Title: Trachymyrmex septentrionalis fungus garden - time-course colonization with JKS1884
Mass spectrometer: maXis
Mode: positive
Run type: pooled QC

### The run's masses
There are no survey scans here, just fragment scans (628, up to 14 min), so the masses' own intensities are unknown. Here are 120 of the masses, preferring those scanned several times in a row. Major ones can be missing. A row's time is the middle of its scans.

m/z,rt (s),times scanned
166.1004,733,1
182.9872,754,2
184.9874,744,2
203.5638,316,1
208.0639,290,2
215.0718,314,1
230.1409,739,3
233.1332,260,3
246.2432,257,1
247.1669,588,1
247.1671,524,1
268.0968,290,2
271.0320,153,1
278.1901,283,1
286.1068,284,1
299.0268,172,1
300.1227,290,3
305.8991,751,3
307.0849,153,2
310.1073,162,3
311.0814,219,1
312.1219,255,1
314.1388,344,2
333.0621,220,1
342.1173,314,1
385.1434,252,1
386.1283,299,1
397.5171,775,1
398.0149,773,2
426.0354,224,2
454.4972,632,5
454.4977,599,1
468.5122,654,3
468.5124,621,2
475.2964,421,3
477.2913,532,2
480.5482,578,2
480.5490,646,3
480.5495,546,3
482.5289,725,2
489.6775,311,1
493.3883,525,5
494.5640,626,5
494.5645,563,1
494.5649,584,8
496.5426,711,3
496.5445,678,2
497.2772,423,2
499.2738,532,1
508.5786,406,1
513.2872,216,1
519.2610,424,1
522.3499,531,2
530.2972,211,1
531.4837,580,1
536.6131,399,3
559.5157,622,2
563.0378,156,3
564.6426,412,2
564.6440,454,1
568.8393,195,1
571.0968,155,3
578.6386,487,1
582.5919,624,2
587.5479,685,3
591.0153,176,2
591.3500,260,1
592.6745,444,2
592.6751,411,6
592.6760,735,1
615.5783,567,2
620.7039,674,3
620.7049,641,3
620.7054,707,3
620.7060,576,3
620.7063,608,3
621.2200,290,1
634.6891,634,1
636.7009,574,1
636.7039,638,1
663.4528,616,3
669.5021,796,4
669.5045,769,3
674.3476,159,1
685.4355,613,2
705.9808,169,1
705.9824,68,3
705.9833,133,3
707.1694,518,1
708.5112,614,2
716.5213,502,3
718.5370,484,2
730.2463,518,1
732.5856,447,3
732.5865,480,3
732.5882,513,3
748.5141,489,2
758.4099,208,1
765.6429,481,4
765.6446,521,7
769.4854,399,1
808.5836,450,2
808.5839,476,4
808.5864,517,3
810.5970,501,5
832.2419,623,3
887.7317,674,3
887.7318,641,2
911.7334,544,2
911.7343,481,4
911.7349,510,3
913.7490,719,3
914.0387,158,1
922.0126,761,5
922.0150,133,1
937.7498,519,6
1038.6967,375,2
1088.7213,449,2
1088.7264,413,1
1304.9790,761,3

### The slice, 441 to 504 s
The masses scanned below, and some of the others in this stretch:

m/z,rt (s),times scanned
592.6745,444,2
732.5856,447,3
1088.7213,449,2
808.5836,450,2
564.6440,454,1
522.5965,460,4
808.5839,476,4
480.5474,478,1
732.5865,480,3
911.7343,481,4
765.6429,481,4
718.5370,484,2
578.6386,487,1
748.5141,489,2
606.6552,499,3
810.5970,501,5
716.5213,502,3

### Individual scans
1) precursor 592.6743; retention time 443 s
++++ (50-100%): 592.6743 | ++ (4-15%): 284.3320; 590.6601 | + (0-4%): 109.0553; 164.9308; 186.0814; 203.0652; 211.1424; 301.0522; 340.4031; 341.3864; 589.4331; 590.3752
Tentative composition C41H86N+.

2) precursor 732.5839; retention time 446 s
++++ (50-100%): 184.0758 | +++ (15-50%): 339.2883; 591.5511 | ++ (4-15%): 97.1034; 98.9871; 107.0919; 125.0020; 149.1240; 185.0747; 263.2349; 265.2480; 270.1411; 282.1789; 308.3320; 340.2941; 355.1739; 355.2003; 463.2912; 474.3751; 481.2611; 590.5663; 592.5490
Tentatively the lipid PC O-33:1 (C41H82NO7P, [M+H]+). This scan alone may not settle the call.
Annotated peaks: 592.5490: C34H75NO4P+; 591.5511: C35H76O4P+; 590.5663: C35H77NO3P+; 474.3751: C26H53NO4P+; 308.3320: C21H42N+; 184.0758: C12H10NO+

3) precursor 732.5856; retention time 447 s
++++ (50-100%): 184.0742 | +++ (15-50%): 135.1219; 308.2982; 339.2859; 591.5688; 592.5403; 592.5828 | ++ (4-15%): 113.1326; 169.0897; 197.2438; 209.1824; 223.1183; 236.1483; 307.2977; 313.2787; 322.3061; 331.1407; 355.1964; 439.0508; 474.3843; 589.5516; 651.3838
Tentative composition C41H83NO7P+. Class: Glycerophospholipids.
Annotated peaks: 313.2787: C22H35N+•; 308.2982: C20H38NO+; 184.0742: C5H15NO4P+; 113.1326: C8H17+

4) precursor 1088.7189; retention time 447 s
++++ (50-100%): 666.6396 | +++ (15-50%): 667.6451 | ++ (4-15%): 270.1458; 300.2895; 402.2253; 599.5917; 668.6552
Tentative composition C54H107NO18P+. Class: Sphingolipids.
Structure candidates for C54H106NO18P [M+H]+, most likely first: MIPC t18:0/24:0, CCCCCCCCCCCCCCCCCCCCCCC(O)C(=O)NC(COP(=O)(O)OC1C(O)C(O)C(O)C(O)C1OC1OC(CO)C(O)C(O)C1O)C(O)C(O)CCCCCCCCCCCCCC: 0.13; none of these: 0.87
Annotated peaks: 668.6552: C42H86NO4+; 666.6396: C42H84NO4+; 300.2895: C18H38NO2+

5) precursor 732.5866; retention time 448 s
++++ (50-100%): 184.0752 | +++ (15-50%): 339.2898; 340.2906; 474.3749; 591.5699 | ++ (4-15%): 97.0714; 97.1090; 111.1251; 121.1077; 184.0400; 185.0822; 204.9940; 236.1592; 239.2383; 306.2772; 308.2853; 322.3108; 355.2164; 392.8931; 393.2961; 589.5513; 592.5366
Tentative composition C41H83NO7P+. Class: Glycerophospholipids.
Annotated peaks: 474.3749: C26H53NO4P+; 339.2898: C21H39O3+; 322.3108: C21H40NO+; 239.2383: C16H31O+; 185.0822: C9H13O4+; 184.0752: C5H15NO4P+

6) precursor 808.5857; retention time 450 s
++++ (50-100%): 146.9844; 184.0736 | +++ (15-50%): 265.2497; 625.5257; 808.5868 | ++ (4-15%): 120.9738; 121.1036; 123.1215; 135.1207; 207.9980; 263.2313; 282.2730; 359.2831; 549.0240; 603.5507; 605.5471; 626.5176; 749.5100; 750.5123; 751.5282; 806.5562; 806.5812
Likely the lipid PC 38:5 (C46H82NO8P, [M+H]+).
Annotated peaks: 751.5282: C43H76O8P+ loss of C3H7N; 750.5123: C42H73NO8P+ loss of C4H10; 184.0736: C5H15NO4P+; 146.9844: C4H4O4P+

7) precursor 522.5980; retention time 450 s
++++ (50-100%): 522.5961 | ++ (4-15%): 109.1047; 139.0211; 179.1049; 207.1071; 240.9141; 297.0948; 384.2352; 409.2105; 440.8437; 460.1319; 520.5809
Tentative composition C36H76N+. This scan alone may not settle the call.

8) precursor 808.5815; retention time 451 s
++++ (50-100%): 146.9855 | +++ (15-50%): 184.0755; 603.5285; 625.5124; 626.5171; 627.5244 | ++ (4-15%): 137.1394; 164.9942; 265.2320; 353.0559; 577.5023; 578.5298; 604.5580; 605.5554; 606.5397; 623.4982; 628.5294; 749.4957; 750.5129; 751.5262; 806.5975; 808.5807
Likely the lipid PC 38:5 (C46H82NO8P, [M+H]+).
Annotated peaks: 808.5807: C46H83NO8P+ (precursor); 751.5262: C43H76O8P+ loss of C3H7N; 750.5129: C42H73NO8P+ loss of C4H10; 605.5554: C39H73O4+; 146.9855: C4H4O4P+

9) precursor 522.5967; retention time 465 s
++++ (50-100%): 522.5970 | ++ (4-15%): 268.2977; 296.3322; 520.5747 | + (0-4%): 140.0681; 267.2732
Tentative composition C36H76N+.

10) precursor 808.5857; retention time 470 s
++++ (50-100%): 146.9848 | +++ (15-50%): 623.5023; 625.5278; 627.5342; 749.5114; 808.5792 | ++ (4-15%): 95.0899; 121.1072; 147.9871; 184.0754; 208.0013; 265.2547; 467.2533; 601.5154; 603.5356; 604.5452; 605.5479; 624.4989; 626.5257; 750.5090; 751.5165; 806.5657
Composition C44H84NNaO8P+; not identified further. Class: Glycerophospholipids.
Annotated peaks: 808.5792: C44H84NNaO8P+ (precursor); 750.5090: C40H74NNaO8P+ loss of C4H10; 749.5114: C41H75NaO8P+ loss of C3H9N; 626.5257: C35H74NNaO4P+; 467.2533: C23H41NaO6P+; 265.2547: C18H33O+; 146.9848: C4H4O4P+

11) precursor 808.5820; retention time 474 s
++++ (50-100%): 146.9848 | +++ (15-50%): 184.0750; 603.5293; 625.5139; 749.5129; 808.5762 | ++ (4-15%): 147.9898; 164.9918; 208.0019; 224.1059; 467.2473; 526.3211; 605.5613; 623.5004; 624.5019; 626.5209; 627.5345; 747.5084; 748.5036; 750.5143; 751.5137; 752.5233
Likely the lipid PC 38:5 (C46H82NO8P, [M+H]+).
Annotated peaks: 752.5233: C42H75NO8P+ loss of C4H8; 750.5143: C42H73NO8P+ loss of C4H10; 749.5129: C43H74O8P+ loss of C3H9N; 627.5345: C41H71O4+; 623.5004: C34H72O7P+; 224.1059: C8H19NO4P+; 208.0019: C5H7NO6P+; 184.0750: C5H15NO4P+; 146.9848: C4H4O4P+

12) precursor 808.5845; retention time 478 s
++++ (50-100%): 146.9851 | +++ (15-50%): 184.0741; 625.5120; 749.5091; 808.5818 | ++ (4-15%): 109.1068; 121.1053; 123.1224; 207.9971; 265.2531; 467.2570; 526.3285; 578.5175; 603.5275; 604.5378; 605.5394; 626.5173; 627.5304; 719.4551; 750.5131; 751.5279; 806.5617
Likely the lipid PC 38:5 (C46H82NO8P, [M+H]+).
Annotated peaks: 808.5818: C46H83NO8P+ (precursor); 751.5279: C43H76O8P+ loss of C3H7N; 750.5131: C42H73NO8P+ loss of C4H10; 578.5175: C36H68NO4+; 526.3285: C28H49NO6P+; 467.2570: C25H40O6P+; 265.2531: C18H33O+; 184.0741: C5H15NO4P+; 146.9851: C4H4O4P+

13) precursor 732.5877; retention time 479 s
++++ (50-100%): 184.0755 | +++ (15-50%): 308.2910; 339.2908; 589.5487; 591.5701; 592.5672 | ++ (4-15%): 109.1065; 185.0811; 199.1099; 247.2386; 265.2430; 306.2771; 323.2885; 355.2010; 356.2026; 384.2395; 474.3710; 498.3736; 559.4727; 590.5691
Tentative composition C41H83NO7P+. Class: Glycerophospholipids.
Annotated peaks: 592.5672: C38H74NO3+; 591.5701: C39H75O3+; 590.5691: C35H77NO3P+; 474.3710: C26H53NO4P+; 339.2908: C21H39O3+; 199.1099: C7H20O4P+

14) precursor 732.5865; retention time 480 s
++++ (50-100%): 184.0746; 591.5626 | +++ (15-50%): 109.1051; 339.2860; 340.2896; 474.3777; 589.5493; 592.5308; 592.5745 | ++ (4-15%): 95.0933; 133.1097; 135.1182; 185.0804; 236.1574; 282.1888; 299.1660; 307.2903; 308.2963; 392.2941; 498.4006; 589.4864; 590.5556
Tentative composition C41H83NO7P+.
Annotated peaks: 592.5308: C37H70NO4+; 392.2941: C20H43NO4P+; 308.2963: C20H38NO+; 299.1660: C19H23O3+; 184.0746: C5H15NO4P+; 135.1182: C10H15+

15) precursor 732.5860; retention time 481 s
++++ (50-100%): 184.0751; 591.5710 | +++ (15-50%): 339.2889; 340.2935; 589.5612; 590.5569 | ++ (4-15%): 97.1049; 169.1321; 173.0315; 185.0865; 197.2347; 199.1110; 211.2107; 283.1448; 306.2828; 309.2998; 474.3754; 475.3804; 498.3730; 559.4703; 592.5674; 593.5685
Tentative composition C41H83NO7P+. Class: Glycerophospholipids.
Annotated peaks: 592.5674: C38H74NO3+; 591.5710: C39H75O3+; 590.5569: C38H72NO3+; 589.5612: C39H73O3+; 474.3754: C26H53NO4P+; 339.2889: C21H39O3+; 306.2828: C20H36NO+; 199.1110: C7H20O4P+; 184.0751: C5H15NO4P+

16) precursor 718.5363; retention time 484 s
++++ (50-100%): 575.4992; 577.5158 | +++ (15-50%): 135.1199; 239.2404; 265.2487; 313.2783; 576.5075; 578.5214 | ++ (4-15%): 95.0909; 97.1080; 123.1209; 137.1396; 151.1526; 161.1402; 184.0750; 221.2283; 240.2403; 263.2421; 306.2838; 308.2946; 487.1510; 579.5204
Composition C39H77NO8P+; not identified further. Class: Glycerophospholipids.
Annotated peaks: 313.2783: C22H35N+•; 308.2946: C20H38NO+; 221.2283: C16H29+; 184.0750: C5H15NO4P+

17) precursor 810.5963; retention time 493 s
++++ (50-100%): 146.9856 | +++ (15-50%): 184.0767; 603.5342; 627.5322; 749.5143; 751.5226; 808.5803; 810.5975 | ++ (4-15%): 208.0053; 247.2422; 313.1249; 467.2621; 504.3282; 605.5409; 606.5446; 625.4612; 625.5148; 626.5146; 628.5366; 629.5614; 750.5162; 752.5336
Likely the lipid PC 38:4 (C46H84NO8P, [M+H]+). This scan alone may not settle the call.
Annotated peaks: 810.5975: C46H85NO8P+ (precursor); 625.4612: C36H66O6P+; 603.5342: C39H71O4+; 313.1249: C22H17O2+; 247.2422: C18H31+; 184.0767: C12H10NO+; 146.9856: C4H4O4P+

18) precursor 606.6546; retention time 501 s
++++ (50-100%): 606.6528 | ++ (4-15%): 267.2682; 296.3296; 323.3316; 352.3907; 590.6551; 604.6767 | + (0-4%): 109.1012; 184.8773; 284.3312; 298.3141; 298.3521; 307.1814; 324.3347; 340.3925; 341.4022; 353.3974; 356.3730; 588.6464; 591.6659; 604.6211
Mass differences fit H2O to 588.6464. Small ions: 109.1012 C8H13+.

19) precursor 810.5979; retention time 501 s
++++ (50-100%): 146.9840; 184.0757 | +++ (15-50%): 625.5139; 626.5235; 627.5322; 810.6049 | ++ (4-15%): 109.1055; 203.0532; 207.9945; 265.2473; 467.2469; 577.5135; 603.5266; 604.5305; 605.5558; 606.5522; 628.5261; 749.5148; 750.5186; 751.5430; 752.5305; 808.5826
C46H85NO8P+; most likely C46H84NO8P as [M+H]+. No structure assigned. Class: Glycerophospholipids.
Annotated peaks: 810.6049: C46H85NO8P+ (precursor); 752.5305: C42H75NO8P+ loss of C4H10; 750.5186: C43H75O8P+•; 625.5139: C40H67NO4+•; 605.5558: C39H73O4+; 467.2469: C24H38NO6P+•; 184.0757: C12H10NO+; 146.9840: C4H4O4P+

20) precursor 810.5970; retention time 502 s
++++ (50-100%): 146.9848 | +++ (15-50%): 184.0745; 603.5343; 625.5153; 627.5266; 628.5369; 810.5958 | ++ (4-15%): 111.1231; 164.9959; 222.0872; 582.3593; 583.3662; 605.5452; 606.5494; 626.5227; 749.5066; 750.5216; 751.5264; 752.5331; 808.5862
Likely the lipid PC 38:4 (C46H84NO8P, [M+H]+).
Annotated peaks: 810.5958: C46H85NO8P+ (precursor); 751.5264: C43H76O8P+ loss of C3H9N; 606.5494: C38H72NO4+; 603.5343: C39H71O4+; 582.3593: C31H53NO7P+; 184.0745: C5H15NO4P+; 164.9959: C4H6O5P+; 146.9848: C4H4O4P+

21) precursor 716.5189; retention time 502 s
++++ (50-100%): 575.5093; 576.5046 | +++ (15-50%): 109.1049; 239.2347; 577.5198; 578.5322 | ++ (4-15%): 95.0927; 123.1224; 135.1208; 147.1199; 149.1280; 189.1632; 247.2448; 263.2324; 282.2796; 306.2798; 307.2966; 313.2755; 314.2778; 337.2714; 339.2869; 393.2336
Lipid: PE 34:2 (C39H74NO8P, [M+H]+).
Annotated peaks: 577.5198: C37H69O4+; 576.5046: C36H66NO4+; 575.5093: C37H67O4+; 313.2755: C19H37O3+; 306.2798: C20H36NO+; 282.2796: C18H36NO+; 247.2448: C18H31+

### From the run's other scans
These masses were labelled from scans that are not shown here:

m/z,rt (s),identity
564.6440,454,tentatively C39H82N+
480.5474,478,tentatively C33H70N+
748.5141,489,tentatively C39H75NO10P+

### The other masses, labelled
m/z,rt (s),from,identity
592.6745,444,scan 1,tentatively C41H86N+
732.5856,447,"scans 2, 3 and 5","tentatively PC O-33:1, C41H82NO7P [M+H]+"
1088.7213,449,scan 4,tentatively C54H107NO18P+
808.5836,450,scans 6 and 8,"likely PC 38:5, C46H82NO8P [M+H]+"
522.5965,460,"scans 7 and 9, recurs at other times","tentatively C36H76N+ (perhaps background, or a peak's tail)"
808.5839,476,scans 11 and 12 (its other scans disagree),"likely PC 38:5, C46H82NO8P [M+H]+"
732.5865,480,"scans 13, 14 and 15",tentatively C41H83NO7P+
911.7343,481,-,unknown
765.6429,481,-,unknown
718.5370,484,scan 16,C39H77NO8P+
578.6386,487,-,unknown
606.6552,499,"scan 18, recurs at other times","unknown (perhaps background, or a peak's tail)"
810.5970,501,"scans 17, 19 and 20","likely PC 38:4, C46H84NO8P [M+H]+"
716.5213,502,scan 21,"PE 34:2, C39H74NO8P [M+H]+"